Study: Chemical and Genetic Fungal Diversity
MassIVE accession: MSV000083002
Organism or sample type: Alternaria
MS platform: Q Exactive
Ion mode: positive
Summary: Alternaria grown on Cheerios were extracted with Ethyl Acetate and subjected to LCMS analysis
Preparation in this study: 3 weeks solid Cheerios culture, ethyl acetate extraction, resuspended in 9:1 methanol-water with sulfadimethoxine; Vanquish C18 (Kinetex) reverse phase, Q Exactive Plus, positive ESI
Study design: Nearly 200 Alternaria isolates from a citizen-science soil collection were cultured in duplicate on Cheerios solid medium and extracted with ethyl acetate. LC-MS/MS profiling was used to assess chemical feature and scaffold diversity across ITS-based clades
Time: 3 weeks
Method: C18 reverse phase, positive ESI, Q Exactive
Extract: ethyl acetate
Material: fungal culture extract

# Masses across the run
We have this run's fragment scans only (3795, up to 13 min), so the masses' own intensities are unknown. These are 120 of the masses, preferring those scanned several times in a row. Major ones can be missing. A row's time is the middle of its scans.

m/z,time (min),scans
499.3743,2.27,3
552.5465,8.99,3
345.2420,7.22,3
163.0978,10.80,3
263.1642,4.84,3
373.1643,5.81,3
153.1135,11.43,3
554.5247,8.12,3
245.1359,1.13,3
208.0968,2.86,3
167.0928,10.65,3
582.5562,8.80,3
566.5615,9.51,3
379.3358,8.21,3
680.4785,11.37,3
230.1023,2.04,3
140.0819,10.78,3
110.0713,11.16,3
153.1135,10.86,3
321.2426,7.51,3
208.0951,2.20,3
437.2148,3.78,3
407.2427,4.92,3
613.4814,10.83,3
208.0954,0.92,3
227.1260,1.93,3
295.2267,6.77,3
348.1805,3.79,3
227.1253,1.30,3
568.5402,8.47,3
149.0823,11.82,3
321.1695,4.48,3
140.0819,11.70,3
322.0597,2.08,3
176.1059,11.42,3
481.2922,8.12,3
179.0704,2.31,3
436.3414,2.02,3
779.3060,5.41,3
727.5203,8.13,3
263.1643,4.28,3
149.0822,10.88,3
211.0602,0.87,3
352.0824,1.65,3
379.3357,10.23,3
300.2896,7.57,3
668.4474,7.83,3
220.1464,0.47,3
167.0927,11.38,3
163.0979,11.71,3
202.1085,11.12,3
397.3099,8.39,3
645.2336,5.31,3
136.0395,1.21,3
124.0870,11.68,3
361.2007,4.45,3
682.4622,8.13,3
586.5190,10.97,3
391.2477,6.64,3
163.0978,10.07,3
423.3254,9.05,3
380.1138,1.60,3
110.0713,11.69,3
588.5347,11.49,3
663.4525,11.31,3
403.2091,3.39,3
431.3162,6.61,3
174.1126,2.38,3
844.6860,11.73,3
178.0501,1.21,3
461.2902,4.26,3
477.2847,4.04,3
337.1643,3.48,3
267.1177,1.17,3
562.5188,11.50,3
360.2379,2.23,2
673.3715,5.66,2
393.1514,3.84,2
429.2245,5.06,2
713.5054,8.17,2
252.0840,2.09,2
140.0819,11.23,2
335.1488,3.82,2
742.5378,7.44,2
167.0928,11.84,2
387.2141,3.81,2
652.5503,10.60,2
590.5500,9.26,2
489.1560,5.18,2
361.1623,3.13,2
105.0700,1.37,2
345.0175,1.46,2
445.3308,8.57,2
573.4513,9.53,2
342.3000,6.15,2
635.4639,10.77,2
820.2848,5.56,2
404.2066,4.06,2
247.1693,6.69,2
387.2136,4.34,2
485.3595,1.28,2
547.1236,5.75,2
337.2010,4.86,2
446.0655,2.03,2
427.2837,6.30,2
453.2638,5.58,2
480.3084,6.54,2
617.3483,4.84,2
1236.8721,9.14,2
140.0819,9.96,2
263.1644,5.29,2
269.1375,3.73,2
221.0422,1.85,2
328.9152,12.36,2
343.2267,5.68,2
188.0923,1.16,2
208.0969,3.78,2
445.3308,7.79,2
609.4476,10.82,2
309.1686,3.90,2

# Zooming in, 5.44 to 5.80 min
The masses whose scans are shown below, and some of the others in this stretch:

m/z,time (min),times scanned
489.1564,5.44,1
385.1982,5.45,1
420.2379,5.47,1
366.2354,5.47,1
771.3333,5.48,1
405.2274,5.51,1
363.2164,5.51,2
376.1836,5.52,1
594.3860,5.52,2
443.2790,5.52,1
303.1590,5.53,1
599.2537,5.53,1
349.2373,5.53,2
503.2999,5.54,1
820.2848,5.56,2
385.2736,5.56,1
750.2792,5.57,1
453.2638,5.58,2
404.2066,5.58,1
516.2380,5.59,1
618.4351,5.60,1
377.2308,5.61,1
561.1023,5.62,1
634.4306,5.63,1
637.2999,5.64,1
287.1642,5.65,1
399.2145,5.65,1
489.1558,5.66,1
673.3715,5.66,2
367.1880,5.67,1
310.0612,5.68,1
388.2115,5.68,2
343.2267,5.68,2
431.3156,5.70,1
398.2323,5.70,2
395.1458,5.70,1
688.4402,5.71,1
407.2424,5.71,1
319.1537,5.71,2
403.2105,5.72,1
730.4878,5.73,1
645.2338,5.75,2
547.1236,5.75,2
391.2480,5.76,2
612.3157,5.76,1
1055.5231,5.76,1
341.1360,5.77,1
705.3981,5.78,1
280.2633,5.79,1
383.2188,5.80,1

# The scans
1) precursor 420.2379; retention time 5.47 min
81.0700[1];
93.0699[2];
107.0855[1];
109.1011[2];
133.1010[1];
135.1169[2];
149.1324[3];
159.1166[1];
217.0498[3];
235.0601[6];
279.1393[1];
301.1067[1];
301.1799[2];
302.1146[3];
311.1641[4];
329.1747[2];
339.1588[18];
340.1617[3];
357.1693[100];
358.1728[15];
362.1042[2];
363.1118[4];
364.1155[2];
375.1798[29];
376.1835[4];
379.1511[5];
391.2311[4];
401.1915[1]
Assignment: C23H34NO6+; most likely C23H30O6 as [M+NH4]+. No structure assigned.
Annotated peaks: 235.0601 C12H11O5+; 339.1588 C21H23O4+; 357.1693 C21H25O5+; 375.1798 C21H27O6+

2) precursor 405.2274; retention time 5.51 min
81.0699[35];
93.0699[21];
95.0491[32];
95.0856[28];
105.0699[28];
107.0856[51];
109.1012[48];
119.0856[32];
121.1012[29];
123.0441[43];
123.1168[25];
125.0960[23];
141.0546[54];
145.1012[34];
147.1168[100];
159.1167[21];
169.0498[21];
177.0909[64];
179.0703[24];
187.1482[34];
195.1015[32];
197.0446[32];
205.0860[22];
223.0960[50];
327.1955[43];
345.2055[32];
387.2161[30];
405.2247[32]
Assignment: Ion formula C23H33O6+; adduct and structure open.
Annotated peaks: 81.0699 C6H9+; 93.0699 C7H9+; 95.0491 C6H7O+; 95.0856 C7H11+; 105.0699 C8H9+; 107.0856 C8H11+; 109.1012 C8H13+; 119.0856 C9H11+; 123.0441 C7H7O2+; 123.1168 C9H15+; 125.0960 C8H13O+; 141.0546 C7H9O3+; 145.1012 C11H13+; 147.1168 C11H15+; 159.1167 C12H15+; 169.0498 C8H9O4+; 177.0909 C11H13O2+; 179.0703 C10H11O3+; 187.1482 C14H19+; 195.1015 C11H15O3+; 197.0446 C9H9O5+; 205.0860 C12H13O3+; 223.0960 C12H15O4+; 327.1955 C21H27O3+; 345.2055 C21H29O4+; 387.2161 C23H31O5+; 405.2247 precursor

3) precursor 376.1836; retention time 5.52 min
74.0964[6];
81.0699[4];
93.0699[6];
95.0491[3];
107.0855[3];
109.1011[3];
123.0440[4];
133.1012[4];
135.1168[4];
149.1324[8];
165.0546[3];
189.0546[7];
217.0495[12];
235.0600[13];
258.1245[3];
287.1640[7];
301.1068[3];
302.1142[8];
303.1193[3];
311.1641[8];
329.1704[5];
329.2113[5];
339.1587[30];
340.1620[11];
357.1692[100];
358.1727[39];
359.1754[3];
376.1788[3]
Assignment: C21H27O6+; most likely C21H26O6 as [M+H]+. No structure assigned. The selected precursor is its M+1 isotope peak.

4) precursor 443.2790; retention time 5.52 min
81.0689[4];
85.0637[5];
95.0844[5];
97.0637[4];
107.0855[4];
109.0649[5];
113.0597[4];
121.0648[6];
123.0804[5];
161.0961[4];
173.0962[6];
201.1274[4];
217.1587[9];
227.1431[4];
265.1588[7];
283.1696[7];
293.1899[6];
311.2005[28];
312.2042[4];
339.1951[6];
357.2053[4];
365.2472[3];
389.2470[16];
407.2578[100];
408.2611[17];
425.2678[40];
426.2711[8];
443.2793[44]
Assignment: Ion formula C27H39O5+; adduct and structure open.
Annotated peaks: 109.0649 C7H9O+; 113.0597 C6H9O2+; 121.0648 C8H9O+; 123.0804 C8H11O+; 173.0962 C12H13O+; 217.1587 C15H21O+; 227.1431 C16H19O+; 265.1588 C19H21O+; 283.1696 C19H23O2+; 293.1899 C21H25O+; 311.2005 C21H27O2+; 339.1951 C22H27O3+; 389.2470 C27H33O2+; 407.2578 C27H35O3+; 425.2678 C27H37O4+; 443.2793 precursor

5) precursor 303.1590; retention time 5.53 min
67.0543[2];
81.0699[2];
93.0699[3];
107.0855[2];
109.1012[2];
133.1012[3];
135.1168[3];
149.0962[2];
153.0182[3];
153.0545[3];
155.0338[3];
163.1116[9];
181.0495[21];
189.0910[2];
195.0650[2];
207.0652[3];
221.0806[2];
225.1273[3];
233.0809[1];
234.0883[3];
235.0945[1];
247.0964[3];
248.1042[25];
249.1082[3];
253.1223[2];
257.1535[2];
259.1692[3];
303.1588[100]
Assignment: Ion formula C18H23O4+; adduct and structure open.
Annotated peaks: 67.0543 C5H7+; 81.0699 C6H9+; 93.0699 C7H9+; 107.0855 C8H11+; 109.1012 C8H13+; 133.1012 C10H13+; 135.1168 C10H15+; 149.0962 C10H13O+; 153.0182 C7H5O4+; 153.0545 C8H9O3+; 155.0338 C7H7O4+; 163.1116 C11H15O+; 181.0495 C9H9O4+; 189.0910 C12H13O2+; 195.0650 C10H11O4+; 207.0652 C11H11O4+; 221.0806 C12H13O4+; 225.1273 C16H17O+; 233.0809 C13H13O4+; 234.0883 C13H14O4+•; 247.0964 C14H15O4+; 248.1042 C14H16O4+•; 253.1223 C17H17O2+; 257.1535 C17H21O2+; 259.1692 C17H23O2+; 303.1588 precursor

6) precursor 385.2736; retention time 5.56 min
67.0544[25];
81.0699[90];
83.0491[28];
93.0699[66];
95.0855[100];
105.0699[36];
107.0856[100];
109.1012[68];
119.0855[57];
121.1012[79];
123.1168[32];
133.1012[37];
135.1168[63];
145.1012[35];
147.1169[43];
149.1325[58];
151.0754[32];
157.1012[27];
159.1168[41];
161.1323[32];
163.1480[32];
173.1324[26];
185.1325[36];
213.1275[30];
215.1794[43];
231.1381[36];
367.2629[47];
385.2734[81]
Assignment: Ion formula C25H37O3+; adduct and structure open.
Annotated peaks: 67.0544 C5H7+; 81.0699 C6H9+; 83.0491 C5H7O+; 93.0699 C7H9+; 95.0855 C7H11+; 105.0699 C8H9+; 107.0856 C8H11+; 109.1012 C8H13+; 119.0855 C9H11+; 123.1168 C9H15+; 133.1012 C10H13+; 135.1168 C10H15+; 145.1012 C11H13+; 147.1169 C11H15+; 149.1325 C11H17+; 151.0754 C9H11O2+; 157.1012 C12H13+; 159.1168 C12H15+; 161.1323 C12H17+; 163.1480 C12H19+; 173.1324 C13H17+; 185.1325 C14H17+; 213.1275 C15H17O+; 215.1794 C16H23+; 231.1381 C15H19O2+; 367.2629 C25H35O2+; 385.2734 precursor

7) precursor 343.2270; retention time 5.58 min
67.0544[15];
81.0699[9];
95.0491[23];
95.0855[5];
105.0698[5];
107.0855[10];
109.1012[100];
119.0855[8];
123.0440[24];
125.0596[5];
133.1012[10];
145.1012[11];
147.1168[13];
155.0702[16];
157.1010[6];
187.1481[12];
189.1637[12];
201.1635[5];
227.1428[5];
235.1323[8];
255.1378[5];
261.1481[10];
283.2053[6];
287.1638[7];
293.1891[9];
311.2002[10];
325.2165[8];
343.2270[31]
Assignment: Ion formula C22H31O3+; adduct and structure open. Likely class: Prenol lipids.
Annotated peaks: 67.0544 C5H7+; 81.0699 C6H9+; 95.0491 C6H7O+; 95.0855 C7H11+; 105.0698 C8H9+; 107.0855 C8H11+; 109.1012 C8H13+; 119.0855 C9H11+; 123.0440 C7H7O2+; 125.0596 C7H9O2+; 133.1012 C10H13+; 145.1012 C11H13+; 147.1168 C11H15+; 155.0702 C8H11O3+; 157.1010 C12H13+; 187.1481 C14H19+; 189.1637 C14H21+; 201.1635 C15H21+; 227.1428 C16H19O+; 235.1323 C14H19O3+; 255.1378 C17H19O2+; 261.1481 C16H21O3+; 283.2053 C20H27O+; 287.1638 C18H23O3+; 293.1891 C21H25O+; 311.2002 C21H27O2+; 325.2165 C22H29O2+; 343.2270 precursor

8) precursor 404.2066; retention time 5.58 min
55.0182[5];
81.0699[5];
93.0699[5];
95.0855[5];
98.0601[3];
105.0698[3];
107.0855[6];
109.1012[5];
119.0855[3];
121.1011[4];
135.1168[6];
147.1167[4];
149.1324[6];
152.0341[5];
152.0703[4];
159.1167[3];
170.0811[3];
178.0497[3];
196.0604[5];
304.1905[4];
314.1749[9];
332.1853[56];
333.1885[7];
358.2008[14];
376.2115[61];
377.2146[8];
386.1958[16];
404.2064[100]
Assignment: C22H30NO6+; most likely C22H29NO6 as [M+H]+. No structure assigned.
Annotated peaks: 55.0182 C3H3O+; 81.0699 C6H9+; 93.0699 C7H9+; 95.0855 C7H11+; 98.0601 C5H8NO+; 105.0698 C8H9+; 107.0855 C8H11+; 109.1012 C8H13+; 119.0855 C9H11+; 135.1168 C10H15+; 147.1167 C11H15+; 149.1324 C11H17+; 152.0341 C7H6NO3+; 152.0703 C8H10NO2+; 159.1167 C12H15+; 170.0811 C8H12NO3+; 178.0497 C9H8NO3+; 196.0604 C9H10NO4+; 304.1905 C18H26NO3+; 314.1749 C19H24NO3+; 332.1853 C19H26NO4+; 358.2008 C21H28NO4+; 376.2115 C21H30NO5+; 386.1958 C22H28NO5+; 404.2064 precursor

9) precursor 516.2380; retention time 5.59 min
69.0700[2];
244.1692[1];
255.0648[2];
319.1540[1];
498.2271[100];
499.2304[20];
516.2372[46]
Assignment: Level 4: C31H34NO6+.
Annotated peaks: 498.2271 C31H32NO5+; 516.2372 precursor

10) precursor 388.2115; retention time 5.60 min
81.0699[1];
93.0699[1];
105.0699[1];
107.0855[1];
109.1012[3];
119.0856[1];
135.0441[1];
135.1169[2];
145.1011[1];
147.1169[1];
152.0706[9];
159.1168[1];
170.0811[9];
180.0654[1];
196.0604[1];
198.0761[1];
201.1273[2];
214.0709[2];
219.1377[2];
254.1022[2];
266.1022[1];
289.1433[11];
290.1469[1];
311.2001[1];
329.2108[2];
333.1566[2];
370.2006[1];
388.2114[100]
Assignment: Ion formula C22H30NO5+; adduct and structure open.
Annotated peaks: 81.0699 C6H9+; 93.0699 C7H9+; 105.0699 C8H9+; 107.0855 C8H11+; 109.1012 C8H13+; 119.0856 C9H11+; 135.0441 C8H7O2+; 135.1169 C10H15+; 145.1011 C11H13+; 147.1169 C11H15+; 152.0706 C8H10NO2+; 159.1168 C12H15+; 170.0811 C8H12NO3+; 180.0654 C9H10NO3+; 196.0604 C9H10NO4+; 198.0761 C9H12NO4+; 201.1273 C14H17O+; 214.0709 C9H12NO5+; 219.1377 C14H19O2+; 254.1022 C12H16NO5+; 266.1022 C13H16NO5+; 289.1433 C17H21O4+; 311.2001 C21H27O2+; 329.2108 C21H29O3+; 333.1566 C18H23NO5+•; 370.2006 C22H28NO4+; 388.2114 precursor

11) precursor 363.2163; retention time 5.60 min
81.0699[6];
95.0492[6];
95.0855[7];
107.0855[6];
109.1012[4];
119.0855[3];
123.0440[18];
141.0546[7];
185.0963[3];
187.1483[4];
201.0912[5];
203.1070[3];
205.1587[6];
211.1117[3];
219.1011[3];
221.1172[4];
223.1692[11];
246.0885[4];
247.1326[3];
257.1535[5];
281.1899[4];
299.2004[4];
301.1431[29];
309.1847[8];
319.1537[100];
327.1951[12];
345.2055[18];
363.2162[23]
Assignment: Ion formula C21H31O5+; adduct and structure open.
Annotated peaks: 81.0699 C6H9+; 95.0492 C6H7O+; 95.0855 C7H11+; 107.0855 C8H11+; 109.1012 C8H13+; 123.0440 C7H7O2+; 141.0546 C7H9O3+; 187.1483 C14H19+; 201.0912 C13H13O2+; 205.1587 C14H21O+; 221.1172 C13H17O3+; 223.1692 C14H23O2+; 257.1535 C17H21O2+; 299.2004 C20H27O2+; 301.1431 C18H21O4+; 309.1847 C21H25O2+; 319.1537 C18H23O5+; 327.1951 C21H27O3+; 345.2055 C21H29O4+; 363.2162 precursor

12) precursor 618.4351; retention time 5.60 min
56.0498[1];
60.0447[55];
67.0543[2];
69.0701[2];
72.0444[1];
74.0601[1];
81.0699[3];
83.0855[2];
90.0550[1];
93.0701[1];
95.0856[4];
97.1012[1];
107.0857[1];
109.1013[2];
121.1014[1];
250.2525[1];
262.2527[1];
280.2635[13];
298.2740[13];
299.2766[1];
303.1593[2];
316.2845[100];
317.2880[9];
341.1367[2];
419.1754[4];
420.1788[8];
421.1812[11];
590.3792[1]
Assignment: By mass alone: 60.0447 C2H6NO+. Candidate ion formulas, none certain: C36H60NO7+, score 0.23. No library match.

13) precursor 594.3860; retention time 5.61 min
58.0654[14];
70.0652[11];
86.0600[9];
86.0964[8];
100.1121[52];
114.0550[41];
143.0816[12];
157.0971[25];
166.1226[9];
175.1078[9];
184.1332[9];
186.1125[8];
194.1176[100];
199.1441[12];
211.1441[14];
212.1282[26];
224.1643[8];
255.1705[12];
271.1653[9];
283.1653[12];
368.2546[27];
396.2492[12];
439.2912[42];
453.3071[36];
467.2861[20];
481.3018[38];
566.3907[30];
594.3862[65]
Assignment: C30H52N5O7+; most likely C30H51N5O7 as [M+H]+. No structure assigned. Likely class: Peptidomimetics.
Annotated peaks: 58.0654 C3H8N+; 70.0652 C4H8N+; 86.0600 C4H8NO+; 86.0964 C5H12N+; 100.1121 C6H14N+; 114.0550 C5H8NO2+; 143.0816 C6H11N2O2+; 157.0971 C7H13N2O2+; 166.1226 C10H16NO+; 175.1078 C7H15N2O3+; 184.1332 C10H18NO2+; 186.1125 C9H16NO3+; 194.1176 C11H16NO2+; 199.1441 C10H19N2O2+; 211.1441 C11H19N2O2+; 212.1282 C11H18NO3+; 224.1643 C13H22NO2+; 255.1705 C13H23N2O3+; 271.1653 C13H23N2O4+; 283.1653 C14H23N2O4+; 368.2546 C19H34N3O4+; 396.2492 C20H34N3O5+; 439.2912 C22H39N4O5+; 453.3071 C23H41N4O5+; 467.2861 C23H39N4O6+; 481.3018 C24H41N4O6+; 566.3907 C29H52N5O6+; 594.3862 precursor
Candidates for C30H51N5O7 [M+H]+, with the chance of each: Destruxin B, CCC(C)C1N=C(O)C2CCCN2C(=O)C(CC(C)C)OC(=O)CCN=C(O)C(C)N(C)C(=O)C(C(C)C)N(C)C1=O (10%); Bursaphelocide-B, CCC(C)C1N=C(O)C2CCCN2C(=O)C(C(C)CC)OC(=O)CCN=C(O)C(C)N(C)C(=O)C(C(C)C)N(C)C1=O (5%); other (85%)

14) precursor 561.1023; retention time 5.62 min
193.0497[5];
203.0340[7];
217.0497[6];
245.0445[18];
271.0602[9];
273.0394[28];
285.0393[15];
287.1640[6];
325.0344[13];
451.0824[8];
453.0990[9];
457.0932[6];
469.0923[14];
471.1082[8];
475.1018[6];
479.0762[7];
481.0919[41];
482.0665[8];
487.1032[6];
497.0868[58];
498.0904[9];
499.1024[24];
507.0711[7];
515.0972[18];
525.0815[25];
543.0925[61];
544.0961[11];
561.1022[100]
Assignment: Ion formula C29H21O12+; adduct and structure open.
Annotated peaks: 193.0497 C10H9O4+; 203.0340 C11H7O4+; 217.0497 C12H9O4+; 245.0445 C13H9O5+; 271.0602 C15H11O5+; 273.0394 C14H9O6+; 285.0393 C15H9O6+; 325.0344 C17H9O7+; 451.0824 C27H15O7+; 457.0932 C26H17O8+; 469.0923 C27H17O8+; 471.1082 C27H19O8+; 475.1018 C26H19O9+; 479.0762 C28H15O8+; 481.0919 C28H17O8+; 487.1032 C27H19O9+; 497.0868 C28H17O9+; 499.1024 C28H19O9+; 507.0711 C29H15O9+; 515.0972 C28H19O10+; 525.0815 C29H17O10+; 543.0925 C29H19O11+; 561.1022 precursor

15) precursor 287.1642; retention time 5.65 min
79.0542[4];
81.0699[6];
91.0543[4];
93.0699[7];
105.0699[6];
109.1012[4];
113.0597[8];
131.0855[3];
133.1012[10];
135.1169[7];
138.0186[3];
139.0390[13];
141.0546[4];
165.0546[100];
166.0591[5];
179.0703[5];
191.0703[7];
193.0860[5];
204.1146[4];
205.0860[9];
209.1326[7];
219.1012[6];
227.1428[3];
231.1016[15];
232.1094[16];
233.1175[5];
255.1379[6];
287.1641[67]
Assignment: Ion formula C18H23O3+; adduct and structure open.
Annotated peaks: 81.0699 C6H9+; 91.0543 C7H7+; 93.0699 C7H9+; 105.0699 C8H9+; 109.1012 C8H13+; 113.0597 C6H9O2+; 133.1012 C10H13+; 135.1169 C10H15+; 139.0390 C7H7O3+; 141.0546 C7H9O3+; 165.0546 C9H9O3+; 179.0703 C10H11O3+; 191.0703 C11H11O3+; 193.0860 C11H13O3+; 205.0860 C12H13O3+; 209.1326 C16H17+; 219.1012 C13H15O3+; 231.1016 C14H15O3+; 232.1094 C14H16O3+•; 233.1175 C14H17O3+; 255.1379 C17H19O2+; 287.1641 precursor

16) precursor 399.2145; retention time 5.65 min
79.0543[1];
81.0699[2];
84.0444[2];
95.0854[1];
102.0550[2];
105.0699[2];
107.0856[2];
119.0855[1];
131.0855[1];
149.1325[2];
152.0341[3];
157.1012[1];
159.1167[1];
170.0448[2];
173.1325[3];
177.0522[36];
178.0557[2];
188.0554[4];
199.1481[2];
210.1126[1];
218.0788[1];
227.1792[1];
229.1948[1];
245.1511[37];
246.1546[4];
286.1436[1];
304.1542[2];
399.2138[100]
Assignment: C22H32NaO5+; most likely C22H32O5 as [M+Na]+. No structure assigned.
Annotated peaks: 81.0699 C6H9+; 105.0699 C8H9+; 107.0856 C8H11+; 149.1325 C11H17+; 173.1325 C13H17+; 177.0522 C8H10NaO3+; 199.1481 C15H19+; 245.1511 C14H22NaO2+; 399.2138 precursor

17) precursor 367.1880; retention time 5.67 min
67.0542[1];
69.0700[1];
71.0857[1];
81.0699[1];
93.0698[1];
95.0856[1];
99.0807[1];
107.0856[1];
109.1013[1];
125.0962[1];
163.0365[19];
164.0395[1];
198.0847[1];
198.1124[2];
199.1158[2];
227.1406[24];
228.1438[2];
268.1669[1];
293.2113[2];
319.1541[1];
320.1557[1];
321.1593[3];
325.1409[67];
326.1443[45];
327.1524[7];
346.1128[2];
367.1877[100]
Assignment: C21H28NaO4+; most likely C21H28O4 as [M+Na]+. No structure assigned.
Annotated peaks: 163.0365 C7H8NaO3+; 227.1406 C14H20NaO+; 325.1409 C18H22NaO4+; 367.1877 precursor
Candidates for C21H28O4 [M+Na]+, with the chance of each: CC1CC(=O)C2=C(O1)OC1(C)CCC3C(C)(C)C=CC(=O)C3(C)C1C2 (14%); CC1CC2=C(CC3C(C)(CCC4C(C)(C)C=CC(=O)C43C)O2)C(=O)O1 (5%); CC(C=O)=CCCC(C)C1=CCC2(C)OC3=C(CC12)C(=O)CCC3O (4%); other (77%)

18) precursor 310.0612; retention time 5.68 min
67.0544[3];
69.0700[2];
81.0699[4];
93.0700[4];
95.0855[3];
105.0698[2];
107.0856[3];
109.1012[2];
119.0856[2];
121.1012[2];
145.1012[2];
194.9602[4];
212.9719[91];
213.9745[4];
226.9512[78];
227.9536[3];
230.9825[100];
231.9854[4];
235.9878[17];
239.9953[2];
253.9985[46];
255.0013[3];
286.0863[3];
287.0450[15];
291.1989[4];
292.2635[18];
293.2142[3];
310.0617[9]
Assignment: Likely inorganic or metal-containing ion.

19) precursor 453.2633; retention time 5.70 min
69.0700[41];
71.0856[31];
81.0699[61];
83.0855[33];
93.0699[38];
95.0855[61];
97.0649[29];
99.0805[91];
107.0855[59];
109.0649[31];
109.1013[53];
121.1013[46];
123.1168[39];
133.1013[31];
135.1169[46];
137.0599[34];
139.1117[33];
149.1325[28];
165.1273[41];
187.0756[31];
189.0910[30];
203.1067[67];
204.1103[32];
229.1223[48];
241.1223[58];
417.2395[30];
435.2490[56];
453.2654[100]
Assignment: Ion formula C28H37O5+; adduct and structure open.
Annotated peaks: 69.0700 C5H9+; 71.0856 C5H11+; 81.0699 C6H9+; 83.0855 C6H11+; 93.0699 C7H9+; 95.0855 C7H11+; 97.0649 C6H9O+; 99.0805 C6H11O+; 107.0855 C8H11+; 109.0649 C7H9O+; 109.1013 C8H13+; 123.1168 C9H15+; 133.1013 C10H13+; 135.1169 C10H15+; 137.0599 C8H9O2+; 139.1117 C9H15O+; 149.1325 C11H17+; 165.1273 C11H17O+; 187.0756 C12H11O2+; 189.0910 C12H13O2+; 203.1067 C13H15O2+; 229.1223 C15H17O2+; 241.1223 C16H17O2+; 453.2654 precursor

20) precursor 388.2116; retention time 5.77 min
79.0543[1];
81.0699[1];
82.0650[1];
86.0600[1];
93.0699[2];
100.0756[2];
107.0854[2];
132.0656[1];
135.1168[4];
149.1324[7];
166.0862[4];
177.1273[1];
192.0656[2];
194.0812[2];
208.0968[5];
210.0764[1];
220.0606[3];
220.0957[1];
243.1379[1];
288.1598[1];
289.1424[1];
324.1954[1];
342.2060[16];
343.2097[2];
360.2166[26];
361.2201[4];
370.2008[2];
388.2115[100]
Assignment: C22H30NO5+; most likely C22H29NO5 as [M+H]+. No structure assigned.
Annotated peaks: 81.0699 C6H9+; 93.0699 C7H9+; 100.0756 C5H10NO+; 107.0854 C8H11+; 132.0656 C5H10NO3+; 135.1168 C10H15+; 149.1324 C11H17+; 166.0862 C9H12NO2+; 177.1273 C12H17O+; 192.0656 C10H10NO3+; 194.0812 C10H12NO3+; 208.0968 C11H14NO3+; 210.0764 C10H12NO4+; 220.0606 C11H10NO4+; 243.1379 C16H19O2+; 289.1424 C17H21O4+; 342.2060 C21H28NO3+; 360.2166 C21H30NO4+; 370.2008 C22H28NO4+; 388.2115 precursor
Candidates for C22H29NO5 [M+H]+, with the chance of each: CC1C=CC2CCCCC2C1c1cc(NCCCCC(=O)O)c(C=O)c(=O)o1 (in silico) (10%); CC(C)C(NC1=CC(=O)C(=O)C(C=C2CCCC3CCCCC23)=C1O)C(=O)O (4%); other (86%)

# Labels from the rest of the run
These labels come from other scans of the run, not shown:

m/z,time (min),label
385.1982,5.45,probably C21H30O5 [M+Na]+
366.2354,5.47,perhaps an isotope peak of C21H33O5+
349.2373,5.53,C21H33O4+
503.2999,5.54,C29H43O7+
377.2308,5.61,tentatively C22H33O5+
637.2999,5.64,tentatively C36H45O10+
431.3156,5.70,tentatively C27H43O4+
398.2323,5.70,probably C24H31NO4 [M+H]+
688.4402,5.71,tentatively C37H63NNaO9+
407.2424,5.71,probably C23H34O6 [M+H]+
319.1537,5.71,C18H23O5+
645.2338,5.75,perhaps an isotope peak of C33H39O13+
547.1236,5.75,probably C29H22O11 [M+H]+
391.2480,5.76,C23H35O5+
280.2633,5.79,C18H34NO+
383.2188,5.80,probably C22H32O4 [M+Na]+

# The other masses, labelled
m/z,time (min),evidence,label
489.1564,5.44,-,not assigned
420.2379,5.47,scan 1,probably C23H30O6 [M+NH4]+
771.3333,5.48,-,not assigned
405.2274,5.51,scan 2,C23H33O6+
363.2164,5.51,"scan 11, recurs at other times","C21H31O5+ (perhaps background, or a peak's tail)"
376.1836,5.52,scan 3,perhaps an isotope peak of C21H27O6+
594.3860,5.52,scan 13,probably C30H51N5O7 [M+H]+
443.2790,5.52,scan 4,C27H39O5+
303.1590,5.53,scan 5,C18H23O4+
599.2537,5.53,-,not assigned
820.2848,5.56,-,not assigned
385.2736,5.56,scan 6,C25H37O3+
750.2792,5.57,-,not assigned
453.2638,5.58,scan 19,C28H37O5+
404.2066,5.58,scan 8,probably C22H29NO6 [M+H]+
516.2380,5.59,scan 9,C31H34NO6+
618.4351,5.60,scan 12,not assigned
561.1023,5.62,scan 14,C29H21O12+
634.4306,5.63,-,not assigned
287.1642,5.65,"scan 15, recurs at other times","C18H23O3+ (perhaps background, or a peak's tail)"
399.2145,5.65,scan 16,probably C22H32O5 [M+Na]+
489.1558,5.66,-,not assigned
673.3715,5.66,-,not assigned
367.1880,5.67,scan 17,probably C21H28O4 [M+Na]+
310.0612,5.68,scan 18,probably an inorganic or metal-containing ion
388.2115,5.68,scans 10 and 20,probably C22H29NO5 [M+H]+
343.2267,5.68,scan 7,C22H31O3+
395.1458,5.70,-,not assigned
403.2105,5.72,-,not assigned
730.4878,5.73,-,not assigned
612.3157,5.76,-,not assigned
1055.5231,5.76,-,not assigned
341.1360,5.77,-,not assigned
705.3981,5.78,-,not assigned